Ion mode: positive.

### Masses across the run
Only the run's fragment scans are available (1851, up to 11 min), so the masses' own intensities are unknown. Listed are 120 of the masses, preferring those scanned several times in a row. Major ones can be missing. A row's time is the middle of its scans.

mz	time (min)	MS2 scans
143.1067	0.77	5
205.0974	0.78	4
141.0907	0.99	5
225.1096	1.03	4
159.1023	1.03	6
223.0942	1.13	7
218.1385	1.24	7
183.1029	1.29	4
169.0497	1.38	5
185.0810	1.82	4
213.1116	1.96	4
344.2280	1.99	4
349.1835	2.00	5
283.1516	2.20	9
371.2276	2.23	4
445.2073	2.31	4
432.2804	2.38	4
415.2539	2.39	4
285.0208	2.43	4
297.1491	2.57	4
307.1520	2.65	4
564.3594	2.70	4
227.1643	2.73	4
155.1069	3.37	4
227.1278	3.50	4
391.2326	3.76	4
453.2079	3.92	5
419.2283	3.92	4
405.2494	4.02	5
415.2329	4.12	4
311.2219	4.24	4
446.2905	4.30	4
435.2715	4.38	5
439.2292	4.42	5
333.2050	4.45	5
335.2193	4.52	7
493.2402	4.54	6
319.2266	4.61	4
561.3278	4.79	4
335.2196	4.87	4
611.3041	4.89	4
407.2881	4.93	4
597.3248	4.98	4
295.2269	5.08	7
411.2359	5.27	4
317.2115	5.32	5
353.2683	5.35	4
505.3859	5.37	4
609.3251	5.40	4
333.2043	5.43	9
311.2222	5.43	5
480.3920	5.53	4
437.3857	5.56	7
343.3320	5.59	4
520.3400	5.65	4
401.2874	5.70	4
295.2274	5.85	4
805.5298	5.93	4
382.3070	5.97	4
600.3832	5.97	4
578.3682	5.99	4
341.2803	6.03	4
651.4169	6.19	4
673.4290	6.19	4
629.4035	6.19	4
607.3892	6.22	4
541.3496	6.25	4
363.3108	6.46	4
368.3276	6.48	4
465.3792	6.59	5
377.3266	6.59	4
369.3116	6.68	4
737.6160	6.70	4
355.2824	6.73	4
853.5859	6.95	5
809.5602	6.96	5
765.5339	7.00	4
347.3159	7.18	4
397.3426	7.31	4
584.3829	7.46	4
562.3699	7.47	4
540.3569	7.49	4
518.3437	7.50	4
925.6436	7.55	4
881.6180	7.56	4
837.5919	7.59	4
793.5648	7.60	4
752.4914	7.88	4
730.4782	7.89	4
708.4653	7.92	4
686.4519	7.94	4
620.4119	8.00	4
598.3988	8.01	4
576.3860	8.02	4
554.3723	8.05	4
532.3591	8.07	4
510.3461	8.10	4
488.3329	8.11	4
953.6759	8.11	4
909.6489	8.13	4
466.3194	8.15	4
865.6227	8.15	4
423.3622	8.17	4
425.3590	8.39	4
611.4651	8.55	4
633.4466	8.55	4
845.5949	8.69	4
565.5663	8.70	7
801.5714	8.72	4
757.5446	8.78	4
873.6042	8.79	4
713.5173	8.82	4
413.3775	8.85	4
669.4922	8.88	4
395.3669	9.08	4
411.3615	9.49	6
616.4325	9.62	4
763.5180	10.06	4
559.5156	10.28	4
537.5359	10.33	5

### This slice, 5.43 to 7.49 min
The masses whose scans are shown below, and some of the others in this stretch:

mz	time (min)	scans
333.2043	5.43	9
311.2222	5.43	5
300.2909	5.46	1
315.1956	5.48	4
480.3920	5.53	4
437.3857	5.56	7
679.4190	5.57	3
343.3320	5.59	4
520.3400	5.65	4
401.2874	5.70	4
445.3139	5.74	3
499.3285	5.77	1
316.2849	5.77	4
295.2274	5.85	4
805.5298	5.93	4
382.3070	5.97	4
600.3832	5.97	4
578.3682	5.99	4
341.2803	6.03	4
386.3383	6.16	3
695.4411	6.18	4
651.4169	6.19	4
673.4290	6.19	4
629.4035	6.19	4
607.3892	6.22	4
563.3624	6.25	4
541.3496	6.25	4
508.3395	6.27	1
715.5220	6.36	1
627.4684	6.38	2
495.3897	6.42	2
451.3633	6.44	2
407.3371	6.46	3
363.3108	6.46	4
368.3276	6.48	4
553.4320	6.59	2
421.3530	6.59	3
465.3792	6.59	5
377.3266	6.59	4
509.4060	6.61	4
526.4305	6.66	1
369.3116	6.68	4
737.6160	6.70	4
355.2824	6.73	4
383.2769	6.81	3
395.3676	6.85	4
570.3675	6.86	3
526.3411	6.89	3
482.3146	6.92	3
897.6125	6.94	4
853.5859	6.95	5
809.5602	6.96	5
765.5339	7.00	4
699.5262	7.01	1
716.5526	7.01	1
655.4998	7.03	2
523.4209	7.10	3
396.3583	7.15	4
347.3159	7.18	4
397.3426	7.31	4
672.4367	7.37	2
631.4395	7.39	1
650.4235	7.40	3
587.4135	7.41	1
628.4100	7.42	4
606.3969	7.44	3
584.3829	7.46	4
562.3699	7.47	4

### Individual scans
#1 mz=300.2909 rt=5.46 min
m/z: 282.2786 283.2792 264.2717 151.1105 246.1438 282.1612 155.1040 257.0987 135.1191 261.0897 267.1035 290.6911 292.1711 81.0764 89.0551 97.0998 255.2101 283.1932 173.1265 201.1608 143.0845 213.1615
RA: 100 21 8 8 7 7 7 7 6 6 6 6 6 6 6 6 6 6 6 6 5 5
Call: Composition C18H38NO2+; not identified further. Confidence 0.95.
Peaks: m/z 282.2786 C18H36NO+ loss of H2O; m/z 151.1105 C10H15O+

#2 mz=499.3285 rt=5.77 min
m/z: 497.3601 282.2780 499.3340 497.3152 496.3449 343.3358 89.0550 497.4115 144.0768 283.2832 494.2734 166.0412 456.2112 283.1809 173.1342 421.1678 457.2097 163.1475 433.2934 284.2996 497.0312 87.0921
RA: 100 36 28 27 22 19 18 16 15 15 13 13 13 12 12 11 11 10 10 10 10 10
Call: By mass alone: 163.1475 C12H19+, 87.0921 C4H11N2+. Formula: undetermined. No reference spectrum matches.

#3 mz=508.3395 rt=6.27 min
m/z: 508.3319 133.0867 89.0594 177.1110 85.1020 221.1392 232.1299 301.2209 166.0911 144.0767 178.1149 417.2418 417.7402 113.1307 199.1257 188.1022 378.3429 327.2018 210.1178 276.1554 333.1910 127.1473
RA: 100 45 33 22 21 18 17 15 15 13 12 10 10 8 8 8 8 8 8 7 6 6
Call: By mass alone: 127.1473 C9H19+, 89.0594 C4H9O2+. Formula: undetermined. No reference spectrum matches.

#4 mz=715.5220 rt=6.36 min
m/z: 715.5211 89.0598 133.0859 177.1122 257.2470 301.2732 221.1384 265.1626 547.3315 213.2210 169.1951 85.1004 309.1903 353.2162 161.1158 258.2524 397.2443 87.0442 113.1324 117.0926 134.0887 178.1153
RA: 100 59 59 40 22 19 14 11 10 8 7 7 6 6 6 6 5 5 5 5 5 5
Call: Ion C36H75O13+, likely [M+H]+ of C36H74O13; structure open. Confidence 0.96.
Peaks: m/z 715.5211 precursor; m/z 547.3315 C24H51O13+ loss of C12H24; m/z 397.2443 C18H37O9+; m/z 353.2162 C16H33O8+; m/z 309.1903 C14H29O7+; m/z 301.2732 C18H37O3+; m/z 257.2470 C16H33O2+; m/z 221.1384 C10H21O5+; m/z 213.2210 C14H29O+; m/z 177.1122 C8H17O4+; m/z 169.1951 C12H25+; m/z 133.0859 C6H13O3+; m/z 113.1324 C8H17+; m/z 89.0598 C4H9O2+; m/z 87.0442 C4H7O2+; m/z 85.1004 C6H13+

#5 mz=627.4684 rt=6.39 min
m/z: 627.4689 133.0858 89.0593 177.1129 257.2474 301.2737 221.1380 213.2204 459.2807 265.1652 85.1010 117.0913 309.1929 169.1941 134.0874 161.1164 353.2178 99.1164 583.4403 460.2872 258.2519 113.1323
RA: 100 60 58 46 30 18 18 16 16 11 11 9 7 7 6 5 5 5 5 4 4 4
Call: Ion C32H67O11+, likely [M+H]+ of C32H66O11; structure open. Confidence 0.98.
Ranked candidates for C32H66O11 [M+H]+: CCCCCCCCCCCCOCCOCCOCCOCCOCCOCCOCCOCCOCCOCCO: 0.46; not listed: 0.54
Peaks: m/z 627.4689 precursor; m/z 583.4403 C30H63O10+ loss of C2H4O; m/z 459.2807 C20H43O11+ loss of C12H24; m/z 353.2178 C16H33O8+; m/z 301.2737 C18H37O3+; m/z 265.1652 C12H25O6+; m/z 257.2474 C16H33O2+; m/z 221.1380 C10H21O5+; m/z 213.2204 C14H29O+; m/z 169.1941 C12H25+; m/z 161.1164 C8H17O3+; m/z 133.0858 C6H13O3+; m/z 117.0913 C6H13O2+; m/z 113.1323 C8H17+; m/z 99.1164 C7H15+; m/z 89.0593 C4H9O2+; m/z 85.1010 C6H13+

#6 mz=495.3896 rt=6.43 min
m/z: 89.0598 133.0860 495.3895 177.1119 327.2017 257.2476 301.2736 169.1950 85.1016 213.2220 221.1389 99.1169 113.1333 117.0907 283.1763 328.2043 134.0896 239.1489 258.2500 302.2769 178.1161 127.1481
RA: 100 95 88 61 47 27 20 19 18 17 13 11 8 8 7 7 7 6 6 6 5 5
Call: Level 3: related to the [M+H]+ ion of Laureth-5, CCCCCCCCCCCCOCCOCCOCCOCCOCCO, with +C4H8O2 (+88.0524 Da). That gives C26H54O8 ([M+H]+). Treat the relationship as a lead only.
Peaks: m/z 495.3895 precursor; m/z 327.2017 C14H31O8+ loss of C12H24; m/z 257.2476 C16H33O2+; m/z 239.1489 C10H23O6+; m/z 221.1389 C10H21O5+; m/z 177.1119 C8H17O4+; m/z 169.1950 C12H25+; m/z 133.0860 C6H13O3+; m/z 127.1481 C9H19+; m/z 117.0907 C6H13O2+; m/z 99.1169 C7H15+; m/z 89.0598 C4H9O2+; m/z 85.1016 C6H13+

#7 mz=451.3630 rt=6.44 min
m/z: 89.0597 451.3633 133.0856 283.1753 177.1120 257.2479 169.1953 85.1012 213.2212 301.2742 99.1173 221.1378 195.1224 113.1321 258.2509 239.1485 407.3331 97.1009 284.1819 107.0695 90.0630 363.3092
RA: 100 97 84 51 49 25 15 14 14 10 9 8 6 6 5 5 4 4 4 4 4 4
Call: Ion C24H51O7+, likely [M+H]+ of C24H50O7; structure open. Confidence 0.99. Likely class: Organooxygen compounds.
Ranked candidates for C24H50O7 [M+H]+: Hexaethylene glycol monododecyl ether, CCCCCCCCCCCCOCCOCCOCCOCCOCCOCCO: 0.46; not listed: 0.54
Peaks: m/z 451.3633 precursor; m/z 301.2742 C18H37O3+ loss of C6H14O4; m/z 283.1753 C12H27O7+ loss of C12H24; m/z 257.2479 C16H33O2+ loss of C8H18O5; m/z 239.1485 C10H23O6+; m/z 213.2212 C14H29O+; m/z 195.1224 C8H19O5+; m/z 169.1953 C12H25+; m/z 113.1321 C8H17+; m/z 99.1173 C7H15+; m/z 97.1009 C7H13+; m/z 85.1012 C6H13+

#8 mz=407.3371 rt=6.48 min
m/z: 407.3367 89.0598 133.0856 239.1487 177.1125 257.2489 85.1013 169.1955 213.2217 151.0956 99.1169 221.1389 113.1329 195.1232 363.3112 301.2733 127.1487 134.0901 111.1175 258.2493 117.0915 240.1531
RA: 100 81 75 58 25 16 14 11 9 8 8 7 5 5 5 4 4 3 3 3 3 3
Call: Level 2: Laureth-5 | C22H46O6 | [M+H]+ | CCCCCCCCCCCCOCCOCCOCCOCCOCCO The spectrum does not place double bonds or branches.
Peaks: m/z 407.3367 precursor; m/z 239.1487 C10H23O6+ loss of C12H24; m/z 195.1232 C8H19O5+; m/z 169.1955 C12H25+; m/z 151.0956 C6H15O4+; m/z 127.1487 C9H19+; m/z 117.0915 C6H13O2+; m/z 113.1329 C8H17+; m/z 111.1175 C8H15+; m/z 99.1169 C7H15+; m/z 85.1013 C6H13+

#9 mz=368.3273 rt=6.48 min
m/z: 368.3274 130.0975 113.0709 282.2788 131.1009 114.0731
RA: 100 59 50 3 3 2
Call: Ion C21H42N3O2+, likely [M+H]+ of C21H41N3O2; structure open. Confidence 0.94.
Ranked candidates for C21H41N3O2 [M+H]+: CCCCCCCCCCCCCCCC(=O)NCCN1CCNC1=O (in silico): 0.24; not listed: 0.76
Peaks: m/z 368.3274 precursor; m/z 282.2788 C18H36NO+ loss of C3H6N2O; m/z 130.0975 C5H12N3O+; m/z 113.0709 C5H9N2O+

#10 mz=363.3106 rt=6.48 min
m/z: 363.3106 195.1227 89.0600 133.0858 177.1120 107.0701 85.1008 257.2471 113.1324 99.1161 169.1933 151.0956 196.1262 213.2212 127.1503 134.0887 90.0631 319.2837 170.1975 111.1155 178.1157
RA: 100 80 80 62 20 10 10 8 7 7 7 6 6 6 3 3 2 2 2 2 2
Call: [M+H]+ of C20H42O5. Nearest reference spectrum 3,6,9,12-Tetraoxatetracosan-1-ol, CCCCCCCCCCCCOCCOCCOCCOCCO; the fit is partial, so an isomer is as likely. Chain isomers are possible.
Peaks: m/z 363.3106 precursor; m/z 319.2837 C18H39O4+ loss of C2H4O; m/z 257.2471 C16H33O2+ loss of C4H10O3; m/z 213.2212 C14H29O+ loss of C6H14O4; m/z 195.1227 C8H19O5+ loss of C12H24; m/z 151.0956 C6H15O4+

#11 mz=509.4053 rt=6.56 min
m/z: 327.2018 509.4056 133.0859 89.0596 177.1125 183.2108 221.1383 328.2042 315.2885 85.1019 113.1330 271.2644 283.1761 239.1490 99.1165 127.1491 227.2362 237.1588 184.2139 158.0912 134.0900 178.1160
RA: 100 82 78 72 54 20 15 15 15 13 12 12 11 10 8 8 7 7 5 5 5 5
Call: Ion C27H57O8+, likely [M+H]+ of C27H56O8; structure open. Confidence 0.90.
Ranked candidates for C27H56O8 [M+H]+: CCCCCCCCCCCCCOCCOCCOCCOCCOCCOCCOCCO: 0.27; CC(C)CCCCCCCCCCOCCOCCOCCOCCOCCOCCOCCO: 0.11; not listed: 0.62
Peaks: m/z 509.4056 precursor; m/z 327.2018 C14H31O8+ loss of C13H26; m/z 315.2885 C19H39O3+ loss of C8H18O5; m/z 239.1490 C10H23O6+; m/z 227.2362 C15H31O+; m/z 183.2108 C13H27+; m/z 113.1330 C8H17+; m/z 99.1165 C7H15+; m/z 85.1019 C6H13+

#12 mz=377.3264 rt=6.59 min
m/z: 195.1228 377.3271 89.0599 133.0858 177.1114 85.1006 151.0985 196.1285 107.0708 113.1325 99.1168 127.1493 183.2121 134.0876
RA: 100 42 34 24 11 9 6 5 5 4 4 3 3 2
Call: Composition C21H45O5+; not identified further. Confidence 1.00.
Peaks: m/z 377.3271 precursor; m/z 195.1228 C8H19O5+ loss of C13H26; m/z 107.0708 C4H11O3+; m/z 85.1006 C6H13+

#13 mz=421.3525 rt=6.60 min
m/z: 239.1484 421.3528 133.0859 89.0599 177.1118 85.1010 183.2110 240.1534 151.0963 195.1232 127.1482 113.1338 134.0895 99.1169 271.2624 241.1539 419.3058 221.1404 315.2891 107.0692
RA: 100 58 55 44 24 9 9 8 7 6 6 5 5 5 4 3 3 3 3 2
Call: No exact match. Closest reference: Laureth-5, CCCCCCCCCCCCOCCOCCOCCOCCOCCO ([M+H]+ 407.3367), shifted by +14.0157 (+CH2). Formula C23H48O6, [M+H]+. Reads as one more CH2 (methylated form or homolog). Treat the relationship as a lead only.
Peaks: m/z 421.3528 precursor; m/z 239.1484 C10H23O6+ loss of C13H26; m/z 195.1232 C8H19O5+; m/z 183.2110 C13H27+; m/z 151.0963 C6H15O4+; m/z 127.1482 C9H19+; m/z 99.1169 C7H15+; m/z 85.1010 C6H13+

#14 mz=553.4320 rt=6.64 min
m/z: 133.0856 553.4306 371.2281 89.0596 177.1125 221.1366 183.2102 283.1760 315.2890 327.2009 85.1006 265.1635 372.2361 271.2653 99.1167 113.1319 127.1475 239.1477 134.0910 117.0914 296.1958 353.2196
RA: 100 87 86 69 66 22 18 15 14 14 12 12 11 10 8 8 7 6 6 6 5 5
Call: Ion C29H61O9+, likely [M+H]+ of C29H60O9; structure open. Confidence 0.98. Likely class: Organooxygen compounds.
Ranked candidates for C29H60O9 [M+H]+: CCCCCCCCCCCCCOCCOCCOCCOCCOCCOCCOCCOCCO: 0.36; CC(C)CCCCCCCCCCOCCOCCOCCOCCOCCOCCOCCOCCO: 0.05; not listed: 0.59
Peaks: m/z 553.4306 precursor; m/z 371.2281 C16H35O9+ loss of C13H26; m/z 327.2009 C14H31O8+; m/z 315.2890 C19H39O3+; m/z 265.1635 C12H25O6+; m/z 239.1477 C10H23O6+; m/z 183.2102 C13H27+; m/z 177.1125 C8H17O4+; m/z 133.0856 C6H13O3+; m/z 127.1475 C9H19+; m/z 117.0914 C6H13O2+; m/z 113.1319 C8H17+; m/z 99.1167 C7H15+; m/z 89.0596 C4H9O2+; m/z 85.1006 C6H13+

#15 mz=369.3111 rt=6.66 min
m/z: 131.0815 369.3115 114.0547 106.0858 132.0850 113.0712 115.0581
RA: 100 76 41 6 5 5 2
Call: Tentative composition C21H41N2O3+. Confidence 0.79.
Peaks: m/z 369.3115 precursor; m/z 131.0815 C5H11N2O2+; m/z 114.0547 C5H8NO2+; m/z 113.0712 C5H9N2O+; m/z 106.0858 C4H12NO2+

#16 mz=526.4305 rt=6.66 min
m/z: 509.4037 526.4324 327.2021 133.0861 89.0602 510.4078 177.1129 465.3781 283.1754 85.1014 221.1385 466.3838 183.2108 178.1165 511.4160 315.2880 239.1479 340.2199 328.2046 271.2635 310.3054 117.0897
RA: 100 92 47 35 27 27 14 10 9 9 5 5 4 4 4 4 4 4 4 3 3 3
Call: Appears at about the same time as scan 11, and the two masses fit one molecule, C27H56O8, as [M+H]+ there and [M+NH4]+ here. That would make the ion C27H60NO8+.
Ranked candidates for C27H56O8 [M+NH4]+: CCCCCCCCCCCCCOCCOCCOCCOCCOCCOCCOCCO: 0.23; CC(C)CCCCCCCCCCOCCOCCOCCOCCOCCOCCOCCO: 0.16; not listed: 0.61
Peaks: m/z 526.4324 precursor; m/z 509.4037 C27H57O8+ loss of NH3; m/z 465.3781 C25H53O7+ loss of C2H7NO; m/z 327.2021 C14H31O8+ loss of C13H29N; m/z 283.1754 C12H27O7+; m/z 183.2108 C13H27+; m/z 85.1014 C6H13+

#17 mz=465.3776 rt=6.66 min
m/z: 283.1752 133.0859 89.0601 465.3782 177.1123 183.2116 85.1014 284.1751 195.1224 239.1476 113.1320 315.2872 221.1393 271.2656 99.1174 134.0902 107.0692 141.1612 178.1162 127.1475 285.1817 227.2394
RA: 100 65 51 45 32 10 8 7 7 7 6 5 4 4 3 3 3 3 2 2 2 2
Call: Ion C25H53O7+, likely [M+H]+ of C25H52O7; structure open. Confidence 0.99.
Ranked candidates for C25H52O7 [M+H]+: CCCCCCCCCCCCCOCCOCCOCCOCCOCCOCCO: 0.34; CC(C)CCCCCCCCCCOCCOCCOCCOCCOCCOCCO: 0.13; not listed: 0.53
Peaks: m/z 465.3782 precursor; m/z 283.1752 C12H27O7+ loss of C13H26; m/z 239.1476 C10H23O6+; m/z 195.1224 C8H19O5+; m/z 113.1320 C8H17+; m/z 85.1014 C6H13+

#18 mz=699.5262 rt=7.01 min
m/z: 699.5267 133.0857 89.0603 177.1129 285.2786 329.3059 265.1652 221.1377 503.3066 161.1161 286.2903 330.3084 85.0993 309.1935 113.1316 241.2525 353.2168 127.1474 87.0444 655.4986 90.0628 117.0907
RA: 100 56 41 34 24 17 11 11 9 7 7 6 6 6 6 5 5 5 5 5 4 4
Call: Ion C36H75O12+, likely [M+H]+ of C36H74O12; structure open. Confidence 0.95. Likely class: Organooxygen compounds.
Ranked candidates for C36H74O12 [M+H]+: CCCCCCCCCCCCCCOCCOCCOCCOCCOCCOCCOCCOCCOCCOCCOCCO: 0.47; not listed: 0.53
Peaks: m/z 699.5267 precursor; m/z 655.4986 C34H71O11+ loss of C2H4O; m/z 503.3066 C22H47O12+ loss of C14H28; m/z 353.2168 C16H33O8+; m/z 329.3059 C20H41O3+; m/z 285.2786 C18H37O2+; m/z 265.1652 C12H25O6+; m/z 241.2525 C16H33O+; m/z 221.1377 C10H21O5+; m/z 161.1161 C8H17O3+; m/z 133.0857 C6H13O3+; m/z 127.1474 C9H19+; m/z 117.0907 C6H13O2+; m/z 113.1316 C8H17+; m/z 89.0603 C4H9O2+; m/z 87.0444 C4H7O2+

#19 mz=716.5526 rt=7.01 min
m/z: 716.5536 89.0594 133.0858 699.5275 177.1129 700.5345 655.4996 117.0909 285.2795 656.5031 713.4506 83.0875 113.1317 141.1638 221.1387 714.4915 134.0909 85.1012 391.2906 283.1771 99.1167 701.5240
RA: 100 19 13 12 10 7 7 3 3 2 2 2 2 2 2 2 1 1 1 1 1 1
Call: Comes out with scan 18, and the two masses fit one molecule, C36H74O12, as [M+H]+ there and [M+NH4]+ here. So this ion is probably C36H78NO12+.
Ranked candidates for C36H74O12 [M+NH4]+: CCCCCCCCCCCCCCOCCOCCOCCOCCOCCOCCOCCOCCOCCOCCOCCO: 0.45; not listed: 0.55
Peaks: m/z 716.5536 precursor; m/z 655.4996 C34H71O11+ loss of C2H7NO; m/z 285.2795 C18H37O2+; m/z 221.1387 C10H21O5+; m/z 141.1638 C10H21+; m/z 133.0858 C6H13O3+; m/z 117.0909 C6H13O2+; m/z 113.1317 C8H17+; m/z 99.1167 C7H15+; m/z 89.0594 C4H9O2+; m/z 85.1012 C6H13+

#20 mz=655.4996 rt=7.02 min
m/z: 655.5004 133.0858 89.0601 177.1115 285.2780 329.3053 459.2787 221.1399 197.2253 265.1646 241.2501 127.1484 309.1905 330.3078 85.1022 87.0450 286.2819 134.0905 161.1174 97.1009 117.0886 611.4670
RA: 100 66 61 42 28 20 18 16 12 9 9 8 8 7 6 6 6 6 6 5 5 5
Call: Ion C34H71O11+, likely [M+H]+ of C34H70O11; structure open. Confidence 0.97.
Ranked candidates for C34H70O11 [M+H]+: CCCCCCCCCCCCCCOCCOCCOCCOCCOCCOCCOCCOCCOCCOCCO: 0.47; not listed: 0.53
Peaks: m/z 655.5004 precursor; m/z 459.2787 C20H43O11+ loss of C14H28; m/z 329.3053 C20H41O3+; m/z 309.1905 C14H29O7+; m/z 285.2780 C18H37O2+; m/z 265.1646 C12H25O6+; m/z 197.2253 C14H29+; m/z 177.1115 C8H17O4+; m/z 161.1174 C8H17O3+; m/z 133.0858 C6H13O3+; m/z 127.1484 C9H19+; m/z 97.1009 C7H13+; m/z 89.0601 C4H9O2+

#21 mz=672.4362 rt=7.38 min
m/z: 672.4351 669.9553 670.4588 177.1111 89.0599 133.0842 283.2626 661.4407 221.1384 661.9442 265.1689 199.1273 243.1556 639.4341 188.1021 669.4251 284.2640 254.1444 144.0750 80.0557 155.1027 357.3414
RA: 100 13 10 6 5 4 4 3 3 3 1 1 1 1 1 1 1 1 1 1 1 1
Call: By mass alone: 89.0599 C4H9O2+. Formula: undetermined. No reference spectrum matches.

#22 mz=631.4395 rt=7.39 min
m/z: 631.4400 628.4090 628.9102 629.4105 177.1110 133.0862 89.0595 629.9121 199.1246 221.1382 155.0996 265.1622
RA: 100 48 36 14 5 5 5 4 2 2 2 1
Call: Tentative composition C32H64NaO10+.

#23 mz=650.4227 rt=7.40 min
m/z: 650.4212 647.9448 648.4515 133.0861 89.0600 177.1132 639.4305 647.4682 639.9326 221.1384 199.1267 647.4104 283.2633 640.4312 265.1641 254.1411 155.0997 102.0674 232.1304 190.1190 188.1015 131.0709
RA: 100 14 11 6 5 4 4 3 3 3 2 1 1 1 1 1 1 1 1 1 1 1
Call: By mass alone: 133.0861 C6H13O3+, 89.0600 C4H9O2+. Formula: undetermined. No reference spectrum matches.

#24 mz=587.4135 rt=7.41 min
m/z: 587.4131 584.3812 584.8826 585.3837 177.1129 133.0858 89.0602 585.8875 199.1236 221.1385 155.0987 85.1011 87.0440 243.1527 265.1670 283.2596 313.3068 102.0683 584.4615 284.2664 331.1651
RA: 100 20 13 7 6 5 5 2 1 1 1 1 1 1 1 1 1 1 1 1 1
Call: Tentative composition C30H60NaO9+.

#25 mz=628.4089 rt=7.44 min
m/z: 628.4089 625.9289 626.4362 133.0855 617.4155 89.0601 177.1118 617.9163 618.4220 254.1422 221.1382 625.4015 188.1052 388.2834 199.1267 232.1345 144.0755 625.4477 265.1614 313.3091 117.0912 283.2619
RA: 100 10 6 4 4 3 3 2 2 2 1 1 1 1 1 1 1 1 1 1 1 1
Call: Tentative composition C30H62NO10S+. A better scan would help confirm this.

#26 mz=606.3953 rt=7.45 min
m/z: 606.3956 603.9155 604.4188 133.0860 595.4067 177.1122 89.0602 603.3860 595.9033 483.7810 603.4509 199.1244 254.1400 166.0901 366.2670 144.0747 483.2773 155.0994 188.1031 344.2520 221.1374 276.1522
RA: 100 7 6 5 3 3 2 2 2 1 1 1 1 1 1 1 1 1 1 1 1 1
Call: By mass alone: 133.0860 C6H13O3+, 89.0602 C4H9O2+. Formula: undetermined. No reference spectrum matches.

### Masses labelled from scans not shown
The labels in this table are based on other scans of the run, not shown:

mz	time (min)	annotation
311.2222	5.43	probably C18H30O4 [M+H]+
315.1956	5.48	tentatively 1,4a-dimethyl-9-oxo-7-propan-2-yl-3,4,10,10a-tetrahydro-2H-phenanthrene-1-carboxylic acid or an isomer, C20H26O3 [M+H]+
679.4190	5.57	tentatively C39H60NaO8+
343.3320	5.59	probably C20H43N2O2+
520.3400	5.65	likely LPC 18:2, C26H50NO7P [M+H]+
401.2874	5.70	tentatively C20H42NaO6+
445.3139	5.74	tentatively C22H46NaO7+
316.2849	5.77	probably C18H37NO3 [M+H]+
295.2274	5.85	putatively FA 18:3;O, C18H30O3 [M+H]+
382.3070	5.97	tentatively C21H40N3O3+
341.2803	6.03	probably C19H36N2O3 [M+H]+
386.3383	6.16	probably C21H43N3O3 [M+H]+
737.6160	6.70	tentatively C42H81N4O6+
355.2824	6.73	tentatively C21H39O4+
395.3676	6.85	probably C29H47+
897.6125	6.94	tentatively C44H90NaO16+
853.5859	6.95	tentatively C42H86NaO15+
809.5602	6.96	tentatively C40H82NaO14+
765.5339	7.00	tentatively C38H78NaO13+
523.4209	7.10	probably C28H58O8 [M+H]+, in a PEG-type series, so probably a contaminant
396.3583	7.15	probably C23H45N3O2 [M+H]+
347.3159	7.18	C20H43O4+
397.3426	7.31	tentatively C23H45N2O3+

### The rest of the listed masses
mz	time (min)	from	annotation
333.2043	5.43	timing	probably [M+Na]+ of the molecule that gives 311.2222 (C18H30O4)
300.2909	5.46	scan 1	C18H38NO2+
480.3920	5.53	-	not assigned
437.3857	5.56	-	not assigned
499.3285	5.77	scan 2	not assigned
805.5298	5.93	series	probably an ethoxylated polymer, one of a series with steps of C2H4O
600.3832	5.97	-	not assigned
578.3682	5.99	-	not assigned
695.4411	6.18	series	probably an ethoxylated polymer, one of a series with steps of C2H4O
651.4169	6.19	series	probably an ethoxylated polymer, one of a series with steps of C2H4O
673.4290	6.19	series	probably an ethoxylated polymer, one of a series with steps of C2H4O
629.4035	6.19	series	probably an ethoxylated polymer, one of a series with steps of C2H4O
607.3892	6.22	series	probably an ethoxylated polymer, one of a series with steps of C2H4O
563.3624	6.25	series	probably an ethoxylated polymer, one of a series with steps of C2H4O
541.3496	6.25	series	probably an ethoxylated polymer, one of a series with steps of C2H4O
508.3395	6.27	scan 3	not assigned
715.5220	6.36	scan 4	probably C36H74O13 [M+H]+, in a PEG-type series, so probably a contaminant
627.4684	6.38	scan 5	probably C32H66O11 [M+H]+, in a PEG-type series, so probably a contaminant
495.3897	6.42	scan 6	probably C26H54O8 [M+H]+, in a PEG-type series, so probably a contaminant
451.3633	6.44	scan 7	probably C24H50O7 [M+H]+, in a PEG-type series, so probably a contaminant
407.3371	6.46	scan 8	putatively Laureth-5 or an isomer, C22H46O6 [M+H]+, usually a lab contaminant
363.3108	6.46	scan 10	tentatively 3,6,9,12-Tetraoxatetracosan-1-ol or an isomer, C20H42O5 [M+H]+, usually a lab contaminant
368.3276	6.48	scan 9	probably C21H41N3O2 [M+H]+
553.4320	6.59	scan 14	probably C29H60O9 [M+H]+, in a PEG-type series, so probably a contaminant
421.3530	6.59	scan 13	probably C23H48O6 [M+H]+, in a PEG-type series, so probably a contaminant
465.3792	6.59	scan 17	probably C25H52O7 [M+H]+, in a PEG-type series, so probably a contaminant
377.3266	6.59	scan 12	C21H45O5+, in a PEG-type series, so probably a contaminant
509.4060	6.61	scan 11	probably C27H56O8 [M+H]+, in a PEG-type series, so probably a contaminant
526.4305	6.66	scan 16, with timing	probably [M+NH4]+ of the molecule that gives 509.4060 (C27H56O8), in a PEG-type series, so probably a contaminant
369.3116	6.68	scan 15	tentatively C21H41N2O3+
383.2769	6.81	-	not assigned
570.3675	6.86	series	probably an ethoxylated polymer, one of a series with steps of C2H4O
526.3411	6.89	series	probably an ethoxylated polymer, one of a series with steps of C2H4O
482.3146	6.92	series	probably an ethoxylated polymer, one of a series with steps of C2H4O
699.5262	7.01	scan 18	probably C36H74O12 [M+H]+, in a PEG-type series, so probably a contaminant
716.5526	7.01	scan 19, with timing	probably [M+NH4]+ of the molecule that gives 699.5262 (C36H74O12), in a PEG-type series, so probably a contaminant
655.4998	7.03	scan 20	probably C34H70O11 [M+H]+, in a PEG-type series, so probably a contaminant
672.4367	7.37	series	probably an ethoxylated polymer, one of a series with steps of C2H4O
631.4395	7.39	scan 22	tentatively C32H64NaO10+
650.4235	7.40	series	probably an ethoxylated polymer, one of a series with steps of C2H4O
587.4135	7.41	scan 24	tentatively C30H60NaO9+
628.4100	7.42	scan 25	tentatively C30H62NO10S+, in a PEG-type series, so probably a contaminant
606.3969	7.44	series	probably an ethoxylated polymer, one of a series with steps of C2H4O
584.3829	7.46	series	probably an ethoxylated polymer, one of a series with steps of C2H4O
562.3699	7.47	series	probably an ethoxylated polymer, one of a series with steps of C2H4O

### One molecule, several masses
- At 5.43 min, 2 masses probably come from one molecule, C18H30O4: 311.2222 [M+H]+ and 333.2043 [M+Na]+.
- At 6.61 min, 2 masses probably come from one molecule, C27H56O8, in a PEG-type series, so probably a contaminant: 509.4060 [M+H]+ and 526.4305 [M+NH4]+.
- At 7.01 min, 2 masses probably come from one molecule, C36H74O12, in a PEG-type series, so probably a contaminant: 699.5262 [M+H]+ and 716.5526 [M+NH4]+.